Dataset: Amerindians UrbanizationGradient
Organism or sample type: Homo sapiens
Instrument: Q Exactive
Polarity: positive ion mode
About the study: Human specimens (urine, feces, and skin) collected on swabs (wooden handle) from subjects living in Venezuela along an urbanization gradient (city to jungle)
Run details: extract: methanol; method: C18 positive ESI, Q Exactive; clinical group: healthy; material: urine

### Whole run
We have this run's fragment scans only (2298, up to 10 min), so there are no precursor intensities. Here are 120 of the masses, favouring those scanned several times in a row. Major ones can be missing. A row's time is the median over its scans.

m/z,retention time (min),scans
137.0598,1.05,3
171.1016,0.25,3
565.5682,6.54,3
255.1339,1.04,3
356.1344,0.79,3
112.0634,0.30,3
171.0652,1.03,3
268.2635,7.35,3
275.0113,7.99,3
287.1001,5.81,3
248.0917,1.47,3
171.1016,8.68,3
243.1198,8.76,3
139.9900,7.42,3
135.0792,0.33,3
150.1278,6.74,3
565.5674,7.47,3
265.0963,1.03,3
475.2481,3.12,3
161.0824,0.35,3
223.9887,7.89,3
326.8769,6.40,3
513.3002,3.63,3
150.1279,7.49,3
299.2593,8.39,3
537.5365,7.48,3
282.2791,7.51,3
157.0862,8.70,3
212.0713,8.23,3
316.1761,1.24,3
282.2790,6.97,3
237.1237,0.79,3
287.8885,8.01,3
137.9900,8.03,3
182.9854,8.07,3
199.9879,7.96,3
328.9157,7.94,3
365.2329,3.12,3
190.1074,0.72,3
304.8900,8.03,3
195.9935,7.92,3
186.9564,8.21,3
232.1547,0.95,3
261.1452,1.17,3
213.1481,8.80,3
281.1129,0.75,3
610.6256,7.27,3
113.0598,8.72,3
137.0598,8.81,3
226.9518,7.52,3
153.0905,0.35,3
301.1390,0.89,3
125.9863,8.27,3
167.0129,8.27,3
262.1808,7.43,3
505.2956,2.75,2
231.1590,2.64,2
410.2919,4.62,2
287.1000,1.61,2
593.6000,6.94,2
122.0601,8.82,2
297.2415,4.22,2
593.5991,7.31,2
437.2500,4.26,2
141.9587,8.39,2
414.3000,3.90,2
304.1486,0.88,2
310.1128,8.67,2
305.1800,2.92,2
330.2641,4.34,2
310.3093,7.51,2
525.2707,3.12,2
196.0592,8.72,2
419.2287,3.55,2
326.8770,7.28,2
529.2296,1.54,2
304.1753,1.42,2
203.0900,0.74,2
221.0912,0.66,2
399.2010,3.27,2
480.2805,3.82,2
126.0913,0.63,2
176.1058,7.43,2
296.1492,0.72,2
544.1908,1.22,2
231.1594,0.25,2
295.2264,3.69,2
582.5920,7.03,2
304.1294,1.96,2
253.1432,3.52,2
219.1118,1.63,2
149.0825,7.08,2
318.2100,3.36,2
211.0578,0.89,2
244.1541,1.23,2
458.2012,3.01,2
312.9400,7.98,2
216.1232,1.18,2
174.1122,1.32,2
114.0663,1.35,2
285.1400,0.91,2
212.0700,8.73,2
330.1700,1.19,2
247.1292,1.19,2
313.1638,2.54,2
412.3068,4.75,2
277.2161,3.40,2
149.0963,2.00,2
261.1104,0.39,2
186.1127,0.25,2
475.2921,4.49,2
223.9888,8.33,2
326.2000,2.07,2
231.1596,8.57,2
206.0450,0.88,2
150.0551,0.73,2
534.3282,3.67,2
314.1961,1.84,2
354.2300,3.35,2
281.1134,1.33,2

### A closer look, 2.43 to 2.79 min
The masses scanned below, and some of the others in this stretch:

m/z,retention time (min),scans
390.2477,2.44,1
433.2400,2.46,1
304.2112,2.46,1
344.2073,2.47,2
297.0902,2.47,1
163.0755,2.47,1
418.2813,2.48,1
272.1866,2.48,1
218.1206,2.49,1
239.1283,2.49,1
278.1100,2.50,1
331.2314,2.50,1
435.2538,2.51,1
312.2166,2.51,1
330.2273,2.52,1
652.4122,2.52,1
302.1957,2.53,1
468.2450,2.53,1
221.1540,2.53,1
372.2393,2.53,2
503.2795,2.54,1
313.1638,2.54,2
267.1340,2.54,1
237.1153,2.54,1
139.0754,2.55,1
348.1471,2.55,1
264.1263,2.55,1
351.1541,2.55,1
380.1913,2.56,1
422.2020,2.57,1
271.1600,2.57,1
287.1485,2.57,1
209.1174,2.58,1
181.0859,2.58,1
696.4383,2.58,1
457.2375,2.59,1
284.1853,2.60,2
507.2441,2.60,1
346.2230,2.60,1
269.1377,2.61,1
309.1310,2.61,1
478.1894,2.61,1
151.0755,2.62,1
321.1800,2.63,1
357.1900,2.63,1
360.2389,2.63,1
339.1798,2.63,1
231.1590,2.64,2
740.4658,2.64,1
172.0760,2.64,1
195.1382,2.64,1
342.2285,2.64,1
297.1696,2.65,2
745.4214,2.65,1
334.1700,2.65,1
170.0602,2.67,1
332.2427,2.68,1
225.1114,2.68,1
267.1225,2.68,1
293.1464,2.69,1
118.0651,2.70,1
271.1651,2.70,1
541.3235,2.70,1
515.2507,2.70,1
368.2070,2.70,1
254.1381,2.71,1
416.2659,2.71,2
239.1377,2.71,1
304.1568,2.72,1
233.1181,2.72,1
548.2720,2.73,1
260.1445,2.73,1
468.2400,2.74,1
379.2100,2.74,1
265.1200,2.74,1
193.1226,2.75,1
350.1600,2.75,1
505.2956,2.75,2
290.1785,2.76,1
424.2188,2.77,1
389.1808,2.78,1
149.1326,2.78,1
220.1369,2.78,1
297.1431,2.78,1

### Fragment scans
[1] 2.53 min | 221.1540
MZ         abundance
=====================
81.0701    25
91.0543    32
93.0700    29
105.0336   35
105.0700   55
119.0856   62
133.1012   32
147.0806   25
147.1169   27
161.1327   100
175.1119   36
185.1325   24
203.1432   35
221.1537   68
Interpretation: Composition C14H21O2+; not identified further. Confidence 1.00.
Peak formulas, by exact mass:
  221.1537: C14H21O2+ precursor
  203.1432: C14H19O+
  185.1325: C14H17+
  175.1119: C12H15O+
  161.1327: C12H17+
  147.1169: C11H15+
  147.0806: C10H11O+
  133.1012: C10H13+
  119.0856: C9H11+
  105.0700: C8H9+
  105.0336: C7H5O+
  93.0700: C7H9+
  91.0543: C7H7+
  81.0701: C6H9+

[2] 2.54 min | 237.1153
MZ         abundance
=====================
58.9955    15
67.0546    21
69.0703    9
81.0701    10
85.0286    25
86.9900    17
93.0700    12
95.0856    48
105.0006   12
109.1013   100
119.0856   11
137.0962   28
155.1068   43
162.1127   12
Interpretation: C10H21O4S+; most likely C10H20O4S as [M+H]+. No structure assigned. Confidence 0.90.
Peak formulas, by exact mass:
  155.1068: C9H15O2+
  137.0962: C9H13O+
  119.0856: C9H11+
  109.1013: C8H13+
  105.0006: C3H5O2S+
  95.0856: C7H11+
  93.0700: C7H9+
  86.9900: C3H3OS+
  85.0286: C4H5O2+
  81.0701: C6H9+
  69.0703: C5H9+
  67.0546: C5H7+
  58.9955: C2H3S+
Structure candidates for C10H20O4S [M+H]+, most likely first:
  C[S+]([O-])CCCCCCC(O)CC(=O)O (in silico) (0.07)
  C[S+]([O-])CCCCCC(O)CCC(=O)O (in silico) (0.04)
  other (0.89)

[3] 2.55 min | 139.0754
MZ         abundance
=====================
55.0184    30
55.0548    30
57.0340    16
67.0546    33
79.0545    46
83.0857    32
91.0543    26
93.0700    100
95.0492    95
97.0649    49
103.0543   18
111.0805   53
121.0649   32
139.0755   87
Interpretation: Composition C8H11O2+; not identified further. Confidence 1.00.
Peak formulas, by exact mass:
  139.0755: C8H11O2+ precursor
  121.0649: C8H9O+
  111.0805: C7H11O+
  103.0543: C8H7+
  97.0649: C6H9O+
  95.0492: C6H7O+
  93.0700: C7H9+
  91.0543: C7H7+
  83.0857: C6H11+
  79.0545: C6H7+
  67.0546: C5H7+
  57.0340: C3H5O+
  55.0548: C4H7+
  55.0184: C3H3O+

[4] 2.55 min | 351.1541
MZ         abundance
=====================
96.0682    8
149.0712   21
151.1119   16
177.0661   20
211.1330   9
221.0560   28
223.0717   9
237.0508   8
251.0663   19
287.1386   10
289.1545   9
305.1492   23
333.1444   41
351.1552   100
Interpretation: Composition C17H23N2O6+; not identified further. Confidence 0.98.
Peak formulas, by exact mass:
  351.1552: C17H23N2O6+ precursor
  333.1444: C17H21N2O5+
  305.1492: C16H21N2O4+
  289.1545: C16H21N2O3+
  287.1386: C16H19N2O3+
  251.0663: C11H11N2O5+
  237.0508: C10H9N2O5+
  223.0717: C10H11N2O4+
  221.0560: C10H9N2O4+
  211.1330: C12H19O3+
  177.0661: C9H9N2O2+
  151.1119: C10H15O+
  149.0712: C8H9N2O+

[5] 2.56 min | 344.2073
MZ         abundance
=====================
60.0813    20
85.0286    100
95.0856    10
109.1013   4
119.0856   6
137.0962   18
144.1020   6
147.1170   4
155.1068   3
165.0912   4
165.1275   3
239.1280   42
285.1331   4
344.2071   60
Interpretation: acylcarnitine; CAR 10:2;O2; C17H29NO6; [M+H]+.
Peak formulas, by exact mass:
  344.2071: C17H30NO6+ precursor
  285.1331: C14H21O6+
  239.1280: C13H19O4+
  165.0912: C10H13O2+
  144.1020: C7H14NO2+
  137.0962: C9H13O+
  119.0856: C9H11+
  95.0856: C7H11+
  85.0286: C4H5O2+
  60.0813: C3H10N+

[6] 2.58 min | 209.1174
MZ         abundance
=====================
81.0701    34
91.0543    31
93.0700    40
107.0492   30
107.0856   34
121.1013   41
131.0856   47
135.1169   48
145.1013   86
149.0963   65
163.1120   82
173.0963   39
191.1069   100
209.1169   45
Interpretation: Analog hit: 8-[3-oxo-2-[(E)-pent-2-enyl]cyclopenten-1-yl]octanoic acid | CCC=CCC1=C(CCCCCCCC(=O)O)CCC1=O | [M+H]+ | delta -84.0939 | -C6H12. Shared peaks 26, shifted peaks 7. That gives C12H16O3 ([M+H]+). The formula is firmer than the structure.
Peak formulas, by exact mass:
  209.1169: C12H17O3+ precursor
  191.1069: C12H15O2+
  173.0963: C12H13O+
  163.1120: C11H15O+
  149.0963: C10H13O+
  145.1013: C11H13+
  135.1169: C10H15+
  131.0856: C10H11+
  121.1013: C9H13+
  107.0856: C8H11+
  107.0492: C7H7O+
  93.0700: C7H9+
  91.0543: C7H7+
  81.0701: C6H9+

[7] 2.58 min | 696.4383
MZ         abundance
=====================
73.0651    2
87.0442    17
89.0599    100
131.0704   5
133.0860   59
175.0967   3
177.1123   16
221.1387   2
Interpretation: [M+NH4]+ of C30H62O16, probably HO-PEG15-OH, OCCOCCOCCOCCOCCOCCOCCOCCOCCOCCOCCOCCOCCOCCOCCO. Confidence 0.89. Likely class: Organooxygen compounds.
Peak formulas, by exact mass:
  177.1123: C8H17O4+
  133.0860: C6H13O3+
  131.0704: C6H11O3+
  89.0599: C4H9O2+
  87.0442: C4H7O2+
Structure candidates for C30H62O16 [M+NH4]+, most likely first:
  HO-PEG15-OH, OCCOCCOCCOCCOCCOCCOCCOCCOCCOCCOCCOCCOCCOCCOCCO (0.89)
  other (0.11)

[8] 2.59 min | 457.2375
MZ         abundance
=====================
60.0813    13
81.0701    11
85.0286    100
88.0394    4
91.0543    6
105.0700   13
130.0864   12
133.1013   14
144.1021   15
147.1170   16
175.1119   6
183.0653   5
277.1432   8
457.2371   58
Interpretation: Best ion formula, uncertain: C22H37N2O6S+. Confidence 0.58.
Peak formulas, by exact mass:
  457.2371: C22H37N2O6S+ precursor
  277.1432: C16H21O4+
  183.0653: C9H11O4+
  175.1119: C12H15O+
  147.1170: C11H15+
  144.1021: C7H14NO2+
  133.1013: C10H13+
  130.0864: C6H12NO2+
  105.0700: C8H9+
  91.0543: C7H7+
  88.0394: C3H6NO2+
  85.0286: C4H5O2+
  81.0701: C6H9+
  60.0813: C3H10N+

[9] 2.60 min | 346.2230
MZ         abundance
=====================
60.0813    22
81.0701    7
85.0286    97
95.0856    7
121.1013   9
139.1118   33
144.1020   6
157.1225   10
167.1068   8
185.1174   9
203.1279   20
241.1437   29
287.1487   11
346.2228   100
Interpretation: acylcarnitine; CAR 10:1;O2; C17H31NO6; [M+H]+.
Peak formulas, by exact mass:
  346.2228: C17H32NO6+ precursor
  287.1487: C14H23O6+
  241.1437: C13H21O4+
  203.1279: C10H19O4+
  185.1174: C10H17O3+
  167.1068: C10H15O2+
  157.1225: C9H17O2+
  144.1020: C7H14NO2+
  139.1118: C9H15O+
  121.1013: C9H13+
  95.0856: C7H11+
  85.0286: C4H5O2+
  81.0701: C6H9+
  60.0813: C3H10N+

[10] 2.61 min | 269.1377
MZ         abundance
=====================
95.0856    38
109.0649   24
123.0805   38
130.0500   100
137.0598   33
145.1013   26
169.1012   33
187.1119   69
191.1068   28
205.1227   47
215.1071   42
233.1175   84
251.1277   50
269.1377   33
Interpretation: Best ion formula, uncertain: C14H21O5+. This scan alone may not settle the call. Confidence 0.79.
Peak formulas, by exact mass:
  269.1377: C14H21O5+ precursor
  251.1277: C14H19O4+
  233.1175: C14H17O3+
  215.1071: C14H15O2+
  205.1227: C13H17O2+
  191.1068: C12H15O2+
  187.1119: C13H15O+
  169.1012: C13H13+
  145.1013: C11H13+
  137.0598: C8H9O2+
  123.0805: C8H11O+
  109.0649: C7H9O+
  95.0856: C7H11+

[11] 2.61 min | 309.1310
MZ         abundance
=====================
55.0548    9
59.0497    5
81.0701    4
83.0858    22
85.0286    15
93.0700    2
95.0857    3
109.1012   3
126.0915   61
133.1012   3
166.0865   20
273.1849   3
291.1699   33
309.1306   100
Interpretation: Best ion formula, uncertain: C14H22NaO6+. This ion alone may not settle the call.

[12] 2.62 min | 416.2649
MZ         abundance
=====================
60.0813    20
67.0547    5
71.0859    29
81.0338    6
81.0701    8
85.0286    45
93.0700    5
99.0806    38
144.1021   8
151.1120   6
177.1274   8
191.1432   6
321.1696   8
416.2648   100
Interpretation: Tentatively the lipid CAR 14:2;O3 (C21H37NO7, [M+H]+). Confidence 0.55.
Peak formulas, by exact mass:
  416.2648: C21H38NO7+ precursor
  321.1696: C18H25O5+
  191.1432: C13H19O+
  177.1274: C12H17O+
  151.1120: C10H15O+
  144.1021: C7H14NO2+
  99.0806: C6H11O+
  93.0700: C7H9+
  85.0286: C4H5O2+
  81.0701: C6H9+
  81.0338: C5H5O+
  71.0859: C5H11+
  67.0547: C5H7+
  60.0813: C3H10N+

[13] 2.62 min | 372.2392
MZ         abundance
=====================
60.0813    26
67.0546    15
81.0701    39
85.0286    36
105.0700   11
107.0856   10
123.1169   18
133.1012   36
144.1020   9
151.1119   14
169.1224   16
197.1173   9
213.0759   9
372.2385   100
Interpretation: Level 3: CAR 12:2;O2 | C19H33NO6 | [M+H]+.
Peak formulas, by exact mass:
  372.2385: C19H34NO6+ precursor
  213.0759: C10H13O5+
  197.1173: C11H17O3+
  169.1224: C10H17O2+
  151.1119: C10H15O+
  144.1020: C7H14NO2+
  133.1012: C10H13+
  123.1169: C9H15+
  107.0856: C8H11+
  105.0700: C8H9+
  85.0286: C4H5O2+
  81.0701: C6H9+
  67.0546: C5H7+
  60.0813: C3H10N+

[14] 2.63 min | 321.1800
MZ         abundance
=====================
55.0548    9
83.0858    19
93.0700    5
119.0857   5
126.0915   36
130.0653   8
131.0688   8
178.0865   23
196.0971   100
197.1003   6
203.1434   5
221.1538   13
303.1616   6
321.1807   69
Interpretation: Best ion formula, uncertain: C17H25N2O4+. Confidence 0.77.
Peak formulas, by exact mass:
  321.1807: C17H25N2O4+ precursor
  221.1538: C14H21O2+
  203.1434: C14H19O+
  196.0971: C10H14NO3+
  178.0865: C10H12NO2+
  130.0653: C9H8N+
  126.0915: C7H12NO+
  119.0857: C9H11+
  93.0700: C7H9+
  83.0858: C6H11+
  55.0548: C4H7+

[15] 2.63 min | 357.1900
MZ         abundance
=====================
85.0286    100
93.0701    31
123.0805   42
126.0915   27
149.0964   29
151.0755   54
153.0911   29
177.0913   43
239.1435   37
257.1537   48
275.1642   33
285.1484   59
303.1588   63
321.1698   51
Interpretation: Losses from the precursor: 2 H2O to 321.1698, 3 H2O to 303.1588. Small ions: 149.0964 C10H13O+, 93.0701 C7H9+, 85.0286 C4H5O2+.

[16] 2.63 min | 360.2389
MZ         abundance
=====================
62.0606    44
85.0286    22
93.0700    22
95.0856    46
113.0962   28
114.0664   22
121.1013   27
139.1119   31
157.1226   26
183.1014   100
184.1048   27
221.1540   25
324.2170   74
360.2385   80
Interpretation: Best ion formula, uncertain: C18H34NO6+. Confidence 0.59.
Peak formulas, by exact mass:
  360.2385: C18H34NO6+ precursor
  324.2170: C18H30NO4+
  183.1014: C10H15O3+
  157.1226: C9H17O2+
  139.1119: C9H15O+
  121.1013: C9H13+
  113.0962: C7H13O+
  95.0856: C7H11+
  93.0700: C7H9+
  85.0286: C4H5O2+
  62.0606: C2H8NO+

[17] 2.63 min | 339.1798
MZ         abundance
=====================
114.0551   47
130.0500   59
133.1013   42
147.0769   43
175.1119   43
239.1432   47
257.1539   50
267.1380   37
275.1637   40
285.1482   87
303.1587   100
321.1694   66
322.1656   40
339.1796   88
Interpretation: Losses from the precursor: H2O to 321.1694, 2 H2O to 303.1587, 3 H2O to 285.1482, CH2O2 + H2O to 275.1637. Small ions: 133.1013 C10H13+, 130.0500 C5H8NO3+, 114.0551 C5H8NO2+.

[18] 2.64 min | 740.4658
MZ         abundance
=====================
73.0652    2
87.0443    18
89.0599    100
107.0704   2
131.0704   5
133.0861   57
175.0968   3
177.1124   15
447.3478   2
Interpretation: [M+NH4]+ of C32H66O17, probably HO-PEG16-OH, OCCOCCOCCOCCOCCOCCOCCOCCOCCOCCOCCOCCOCCOCCOCCOCCO. Confidence 0.84. Likely class: Organooxygen compounds.
Peak formulas, by exact mass:
  177.1124: C8H17O4+
  133.0861: C6H13O3+
  131.0704: C6H11O3+
  89.0599: C4H9O2+
  87.0443: C4H7O2+
Structure candidates for C32H66O17 [M+NH4]+, most likely first:
  HO-PEG16-OH, OCCOCCOCCOCCOCCOCCOCCOCCOCCOCCOCCOCCOCCOCCOCCOCCO (0.84)
  other (0.16)

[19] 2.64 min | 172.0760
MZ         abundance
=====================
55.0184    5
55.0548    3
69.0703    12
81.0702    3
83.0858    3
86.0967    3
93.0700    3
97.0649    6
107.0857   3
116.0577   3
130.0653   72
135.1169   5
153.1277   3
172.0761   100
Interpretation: C11H10NO+; most likely C11H9NO as [M+H]+. No structure assigned. Confidence 0.75.
Peak formulas, by exact mass:
  172.0761: C11H10NO+ precursor
  130.0653: C9H8N+
  55.0184: C3H3O+
Structure candidates for C11H11NO2 [M+H-H2O]+, most likely first:
  Indole-3-propionic acid, O=C(O)CCc1c[nH]c2ccccc12 (0.11)
  other (0.89)

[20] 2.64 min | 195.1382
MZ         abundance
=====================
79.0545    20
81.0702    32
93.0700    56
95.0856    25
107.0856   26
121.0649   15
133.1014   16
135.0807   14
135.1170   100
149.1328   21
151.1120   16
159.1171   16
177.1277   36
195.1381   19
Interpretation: Composition C12H19O2+; not identified further. Confidence 1.00.
Peak formulas, by exact mass:
  195.1381: C12H19O2+ precursor
  177.1277: C12H17O+
  159.1171: C12H15+
  151.1120: C10H15O+
  149.1328: C11H17+
  135.1170: C10H15+
  135.0807: C9H11O+
  133.1014: C10H13+
  121.0649: C8H9O+
  107.0856: C8H11+
  95.0856: C7H11+
  93.0700: C7H9+
  81.0702: C6H9+
  79.0545: C6H7+

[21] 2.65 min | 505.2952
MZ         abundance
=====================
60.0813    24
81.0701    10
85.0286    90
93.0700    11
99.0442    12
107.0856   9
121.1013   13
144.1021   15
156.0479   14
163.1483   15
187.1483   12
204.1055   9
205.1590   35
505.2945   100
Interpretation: Small ions: 163.1483 C12H19+, 121.1013 C9H13+, 107.0856 C8H11+, 93.0700 C7H9+, 85.0286 C4H5O2+, 81.0701 C6H9+, 60.0813 C3H10N+. Candidate ion formulas, none certain: C24H45N2O7S+ 0.10.

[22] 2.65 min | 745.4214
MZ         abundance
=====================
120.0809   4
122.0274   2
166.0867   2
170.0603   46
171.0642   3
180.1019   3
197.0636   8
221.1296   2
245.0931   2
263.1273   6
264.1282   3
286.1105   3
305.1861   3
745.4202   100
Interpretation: Comes out with scan 18, and the two masses fit one molecule, C32H66O17, as [M+NH4]+ there and [M+Na]+ here. That would make the ion C32H66NaO17+.

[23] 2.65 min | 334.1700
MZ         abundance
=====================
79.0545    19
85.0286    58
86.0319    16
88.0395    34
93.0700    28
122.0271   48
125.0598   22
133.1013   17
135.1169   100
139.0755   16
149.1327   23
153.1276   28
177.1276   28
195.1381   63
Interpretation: Best ion formula, uncertain: C15H28NO5S+. Confidence 0.63.
Peak formulas, by exact mass:
  195.1381: C12H19O2+
  177.1276: C12H17O+
  153.1276: C10H17O+
  149.1327: C11H17+
  139.0755: C8H11O2+
  135.1169: C10H15+
  133.1013: C10H13+
  125.0598: C7H9O2+
  122.0271: C3H8NO2S+
  93.0700: C7H9+
  88.0395: C3H6NO2+
  85.0286: C4H5O2+
  79.0545: C6H7+

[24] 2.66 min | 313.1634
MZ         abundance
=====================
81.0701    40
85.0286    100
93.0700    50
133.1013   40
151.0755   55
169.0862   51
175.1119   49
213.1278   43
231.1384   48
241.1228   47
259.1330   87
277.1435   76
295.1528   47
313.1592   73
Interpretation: Losses from the precursor: H2O to 295.1528, 2 H2O to 277.1435, 3 H2O to 259.1330, C6H12O6 to 133.1013. Small ions: 133.1013 C10H13+, 93.0700 C7H9+, 85.0286 C4H5O2+, 81.0701 C6H9+.

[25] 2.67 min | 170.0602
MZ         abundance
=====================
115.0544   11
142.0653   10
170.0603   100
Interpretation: Composition C11H8NO+; not identified further. Confidence 1.00.
Peak formulas, by exact mass:
  170.0603: C11H8NO+ precursor
  142.0653: C10H8N+
  115.0544: C9H7+
Structure candidates, most likely first:
  3-amino-2-naphthoic acid, Nc1cc2ccccc2cc1C(=O)O as [M+H-H2O]+ (0.13)
  Indoleacrylic acid, O=C(O)C=Cc1c[nH]c2ccccc12 as [M+H-H2O]+ (0.04)
  pyrrolo[1,2-a]indol-4-one, O=C1c2ccccc2-n2cccc21 as [M+H]+ (0.04)
  2H-indeno[1,2-c]pyrrol-4-one, O=C1c2ccccc2-c2c[nH]cc21 as [M+H]+ (0.03)
  1H-indeno[1,2-b]pyrrol-4-one, O=C1c2ccccc2-c2[nH]ccc21 as [M+H]+ (0.03)
  other (0.73)

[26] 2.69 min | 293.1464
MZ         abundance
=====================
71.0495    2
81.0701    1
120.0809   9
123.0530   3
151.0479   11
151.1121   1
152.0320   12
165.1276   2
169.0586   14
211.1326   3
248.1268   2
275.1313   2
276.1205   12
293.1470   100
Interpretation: Tentatively the lipid FA 8:1 amide of glutamine (C13H22N2O4, [M+Na]+). Confidence 0.54.
Peak formulas, by exact mass:
  293.1470: C13H22N2NaO4+ precursor
  276.1205: C13H19NNaO4+
  248.1268: C12H19NNaO3+
  211.1326: C12H19O3+
  169.0586: C5H10N2NaO3+
  165.1276: C11H17O+
  152.0320: C5H7NNaO3+
  151.1121: C10H15O+
  151.0479: C5H8N2NaO2+
  123.0530: C4H8N2NaO+
  120.0809: C8H10N+
  81.0701: C6H9+
  71.0495: C4H7O+

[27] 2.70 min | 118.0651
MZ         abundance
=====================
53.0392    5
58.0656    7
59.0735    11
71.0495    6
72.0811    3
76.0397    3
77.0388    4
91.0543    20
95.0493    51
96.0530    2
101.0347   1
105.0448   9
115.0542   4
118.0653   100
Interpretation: Composition C8H8N+; not identified further.

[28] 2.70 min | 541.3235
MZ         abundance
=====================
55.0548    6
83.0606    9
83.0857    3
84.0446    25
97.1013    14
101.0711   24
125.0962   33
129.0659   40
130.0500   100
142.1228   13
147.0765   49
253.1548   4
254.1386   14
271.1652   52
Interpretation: Appears at about the same time as scan 26, and the two masses fit one molecule, C13H22N2O4, as [M+Na]+ there and [2M+H]+ here. So this ion is probably C26H45N4O8+.
Peak formulas, by exact mass:
  271.1652: C13H23N2O4+
  254.1386: C13H20NO4+
  253.1548: C13H21N2O3+
  147.0765: C5H11N2O3+
  142.1228: C8H16NO+
  130.0500: C5H8NO3+
  129.0659: C5H9N2O2+
  125.0962: C8H13O+
  101.0711: C4H9N2O+
  97.1013: C7H13+
  84.0446: C4H6NO+
  83.0606: C4H7N2+
  55.0548: C4H7+

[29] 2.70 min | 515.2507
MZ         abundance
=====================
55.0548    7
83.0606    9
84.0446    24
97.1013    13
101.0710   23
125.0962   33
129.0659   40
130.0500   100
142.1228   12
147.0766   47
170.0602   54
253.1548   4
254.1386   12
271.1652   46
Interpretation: Best ion formula, uncertain: C26H35N4O7+. Confidence 0.81. Likely class: Carboxylic acids and derivatives.
Peak formulas, by exact mass:
  271.1652: C13H23N2O4+
  254.1386: C13H20NO4+
  253.1548: C13H21N2O3+
  170.0602: C11H8NO+
  147.0766: C5H11N2O3+
  142.1228: C8H16NO+
  130.0500: C5H8NO3+
  129.0659: C5H9N2O2+
  125.0962: C8H13O+
  101.0710: C4H9N2O+
  97.1013: C7H13+
  84.0446: C4H6NO+
  83.0606: C4H7N2+
  55.0548: C4H7+

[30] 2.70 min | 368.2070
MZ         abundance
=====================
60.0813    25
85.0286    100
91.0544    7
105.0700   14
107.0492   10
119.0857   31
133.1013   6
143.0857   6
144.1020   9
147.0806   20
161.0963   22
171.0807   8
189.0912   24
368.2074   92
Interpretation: Tentatively the lipid CAR 12:4;O2 (C19H29NO6, [M+H]+). Confidence 0.51.
Peak formulas, by exact mass:
  368.2074: C19H30NO6+ precursor
  189.0912: C12H13O2+
  171.0807: C12H11O+
  161.0963: C11H13O+
  147.0806: C10H11O+
  144.1020: C7H14NO2+
  143.0857: C11H11+
  133.1013: C10H13+
  119.0857: C9H11+
  107.0492: C7H7O+
  105.0700: C8H9+
  91.0544: C7H7+
  85.0286: C4H5O2+
  60.0813: C3H10N+

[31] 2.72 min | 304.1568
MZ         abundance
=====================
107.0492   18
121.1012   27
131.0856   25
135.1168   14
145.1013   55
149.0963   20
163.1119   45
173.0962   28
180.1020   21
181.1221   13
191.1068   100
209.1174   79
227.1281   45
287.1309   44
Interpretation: Best ion formula, uncertain: C14H26NO4S+. This scan alone may not settle the call. Confidence 0.87.
Peak formulas, by exact mass:
  287.1309: C14H23O4S+
  227.1281: C12H19O4+
  209.1174: C12H17O3+
  191.1068: C12H15O2+
  181.1221: C11H17O2+
  180.1020: C10H14NO2+
  173.0962: C12H13O+
  163.1119: C11H15O+
  149.0963: C10H13O+
  145.1013: C11H13+
  135.1168: C10H15+
  131.0856: C10H11+
  121.1012: C9H13+
  107.0492: C7H7O+

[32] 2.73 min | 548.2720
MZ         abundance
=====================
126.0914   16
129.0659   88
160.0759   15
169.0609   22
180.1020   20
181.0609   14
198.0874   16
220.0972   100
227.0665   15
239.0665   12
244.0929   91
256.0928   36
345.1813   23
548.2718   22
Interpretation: Small ions: 169.0609 C7H9N2O3+, 129.0659 C5H9N2O2+.

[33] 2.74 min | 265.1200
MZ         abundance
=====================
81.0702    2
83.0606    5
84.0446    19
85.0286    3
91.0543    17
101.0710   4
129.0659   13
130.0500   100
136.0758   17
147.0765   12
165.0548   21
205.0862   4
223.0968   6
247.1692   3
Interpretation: Level 2: Phenylacetylglutamine | C13H16N2O4 | [M+H]+ | NC(=O)CCC(NC(=O)Cc1ccccc1)C(=O)O. Compound class: Organic acids and derivatives / Carboxylic acids and derivatives.
Peak formulas, by exact mass:
  147.0765: C5H11N2O3+
  136.0758: C8H10NO+
  130.0500: C5H8NO3+
  129.0659: C5H9N2O2+
  101.0710: C4H9N2O+
  91.0543: C7H7+ benzyl/tropylium
  84.0446: C4H6NO+
  83.0606: C4H7N2+

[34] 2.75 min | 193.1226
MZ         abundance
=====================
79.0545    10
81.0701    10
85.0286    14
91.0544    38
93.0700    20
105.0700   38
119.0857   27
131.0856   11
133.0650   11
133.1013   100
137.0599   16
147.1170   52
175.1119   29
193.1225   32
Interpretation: Composition C12H17O2+; not identified further. Confidence 1.00.
Peak formulas, by exact mass:
  193.1225: C12H17O2+ precursor
  175.1119: C12H15O+
  147.1170: C11H15+
  137.0599: C8H9O2+
  133.1013: C10H13+
  133.0650: C9H9O+
  131.0856: C10H11+
  119.0857: C9H11+
  105.0700: C8H9+
  93.0700: C7H9+
  91.0544: C7H7+
  85.0286: C4H5O2+
  81.0701: C6H9+
  79.0545: C6H7+

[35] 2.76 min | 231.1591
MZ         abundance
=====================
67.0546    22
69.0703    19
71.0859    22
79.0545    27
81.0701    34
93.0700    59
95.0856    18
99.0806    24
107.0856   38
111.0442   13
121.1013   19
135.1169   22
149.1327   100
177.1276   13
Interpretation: Composition C12H23O4+; not identified further. Confidence 1.00.
Peak formulas, by exact mass:
  177.1276: C12H17O+
  149.1327: C11H17+
  135.1169: C10H15+
  121.1013: C9H13+
  111.0442: C6H7O2+
  107.0856: C8H11+
  99.0806: C6H11O+
  95.0856: C7H11+
  93.0700: C7H9+
  81.0701: C6H9+
  79.0545: C6H7+
  71.0859: C5H11+
  69.0703: C5H9+
  67.0546: C5H7+

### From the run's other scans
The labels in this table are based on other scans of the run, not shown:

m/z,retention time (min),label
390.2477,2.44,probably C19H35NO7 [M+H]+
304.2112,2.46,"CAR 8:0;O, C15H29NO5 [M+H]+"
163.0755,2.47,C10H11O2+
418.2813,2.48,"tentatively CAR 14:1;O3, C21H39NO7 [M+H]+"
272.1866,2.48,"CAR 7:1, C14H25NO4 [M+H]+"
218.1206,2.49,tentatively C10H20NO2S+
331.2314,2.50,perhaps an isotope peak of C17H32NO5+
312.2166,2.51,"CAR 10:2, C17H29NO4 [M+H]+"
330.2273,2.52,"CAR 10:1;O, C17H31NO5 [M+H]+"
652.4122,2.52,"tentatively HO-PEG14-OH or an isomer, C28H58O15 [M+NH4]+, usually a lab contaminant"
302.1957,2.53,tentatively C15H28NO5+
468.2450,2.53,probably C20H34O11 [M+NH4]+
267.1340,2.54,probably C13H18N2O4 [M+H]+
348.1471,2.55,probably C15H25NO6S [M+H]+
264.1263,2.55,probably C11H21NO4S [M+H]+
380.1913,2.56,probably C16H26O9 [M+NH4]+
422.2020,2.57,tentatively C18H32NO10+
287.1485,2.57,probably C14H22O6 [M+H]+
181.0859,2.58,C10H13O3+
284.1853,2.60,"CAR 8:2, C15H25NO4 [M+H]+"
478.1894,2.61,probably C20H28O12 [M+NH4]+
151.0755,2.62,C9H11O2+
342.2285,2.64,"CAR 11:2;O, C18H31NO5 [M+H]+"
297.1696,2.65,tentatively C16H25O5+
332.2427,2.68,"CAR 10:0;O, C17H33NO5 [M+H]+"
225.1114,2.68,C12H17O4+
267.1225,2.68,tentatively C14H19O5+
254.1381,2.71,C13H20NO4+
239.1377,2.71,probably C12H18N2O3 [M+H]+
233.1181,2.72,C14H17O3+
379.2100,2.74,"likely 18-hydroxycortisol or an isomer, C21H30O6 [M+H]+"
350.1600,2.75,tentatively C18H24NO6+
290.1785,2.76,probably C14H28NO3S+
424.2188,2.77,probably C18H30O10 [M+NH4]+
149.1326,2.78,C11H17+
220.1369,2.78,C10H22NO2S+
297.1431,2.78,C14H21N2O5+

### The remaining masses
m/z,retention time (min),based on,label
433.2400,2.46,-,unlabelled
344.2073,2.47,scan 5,"CAR 10:2;O2, C17H29NO6 [M+H]+"
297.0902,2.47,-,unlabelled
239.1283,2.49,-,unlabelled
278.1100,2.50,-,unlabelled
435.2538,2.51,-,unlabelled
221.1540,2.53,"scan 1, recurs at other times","C14H21O2+ (perhaps background, or a peak's tail)"
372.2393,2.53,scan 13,"CAR 12:2;O2, C19H33NO6 [M+H]+"
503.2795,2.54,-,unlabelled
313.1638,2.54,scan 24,unlabelled
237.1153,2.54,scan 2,probably C10H20O4S [M+H]+
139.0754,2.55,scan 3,C8H11O2+
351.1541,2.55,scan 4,C17H23N2O6+
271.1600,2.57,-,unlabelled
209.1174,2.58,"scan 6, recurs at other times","probably C12H16O3 [M+H]+ (perhaps background, or a peak's tail)"
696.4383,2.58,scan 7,"likely HO-PEG15-OH, C30H62O16 [M+NH4]+, usually a lab contaminant"
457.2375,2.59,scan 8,tentatively C22H37N2O6S+
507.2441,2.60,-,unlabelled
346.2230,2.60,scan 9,"CAR 10:1;O2, C17H31NO6 [M+H]+"
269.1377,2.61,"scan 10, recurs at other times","tentatively C14H21O5+ (perhaps background, or a peak's tail)"
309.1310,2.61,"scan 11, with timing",probably [M+Na]+ of the molecule that gives 287.1485 (C14H22O6)
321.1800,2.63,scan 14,tentatively C17H25N2O4+
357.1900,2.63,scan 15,unlabelled
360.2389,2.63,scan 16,tentatively C18H34NO6+
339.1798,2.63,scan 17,unlabelled
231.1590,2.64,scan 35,C12H23O4+
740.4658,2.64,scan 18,"likely HO-PEG16-OH, C32H66O17 [M+NH4]+, usually a lab contaminant"
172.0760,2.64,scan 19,probably C11H9NO [M+H]+
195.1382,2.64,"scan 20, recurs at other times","C12H19O2+ (perhaps background, or a peak's tail)"
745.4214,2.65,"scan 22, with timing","probably [M+Na]+ of the molecule that gives 740.4658 (likely HO-PEG16-OH), usually a lab contaminant"
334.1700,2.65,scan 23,tentatively C15H28NO5S+
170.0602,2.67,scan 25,C11H8NO+
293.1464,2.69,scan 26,"tentatively FA 8:1 amide of glutamine, C13H22N2O4 [M+Na]+"
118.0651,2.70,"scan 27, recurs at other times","probably C8H8N+ (perhaps background, or a peak's tail)"
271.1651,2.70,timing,probably [M+H]+ of the molecule that gives 293.1464 (tentatively FA 8:1 amide of glutamine)
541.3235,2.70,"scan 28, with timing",probably [2M+H]+ of the molecule that gives 293.1464 (tentatively FA 8:1 amide of glutamine)
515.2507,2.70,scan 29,tentatively C26H35N4O7+
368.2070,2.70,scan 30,"tentatively CAR 12:4;O2, C19H29NO6 [M+H]+"
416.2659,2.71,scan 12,"tentatively CAR 14:2;O3, C21H37NO7 [M+H]+"
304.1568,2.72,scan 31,tentatively C14H26NO4S+
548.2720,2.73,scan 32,unlabelled
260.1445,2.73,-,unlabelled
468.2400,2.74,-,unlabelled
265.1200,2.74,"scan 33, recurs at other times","putatively Phenylacetylglutamine, C13H16N2O4 [M+H]+ (perhaps background, or a peak's tail)"
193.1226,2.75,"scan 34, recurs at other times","C12H17O2+ (perhaps background, or a peak's tail)"
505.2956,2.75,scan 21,unlabelled
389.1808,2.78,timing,probably [M+H-H2O]+ of the molecule that gives 424.2188 (C18H30O10)

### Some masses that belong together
- At 2.57 min, 2 masses probably come from one molecule, C14H22O6: 287.1485 [M+H]+ and 309.1310 [M+Na]+.
- At 2.64 min, 2 masses probably come from one molecule, likely HO-PEG16-OH (C32H66O17), usually a lab contaminant: 740.4658 [M+NH4]+ and 745.4214 [M+Na]+.
- At 2.69 min, 3 masses probably come from one molecule, tentatively FA 8:1 amide of glutamine (C13H22N2O4): 293.1464 [M+Na]+, 271.1651 [M+H]+ and 541.3235 [2M+H]+.
- At 2.77 min, 2 masses probably come from one molecule, C18H30O10: 424.2188 [M+NH4]+ and 389.1808 [M+H-H2O]+.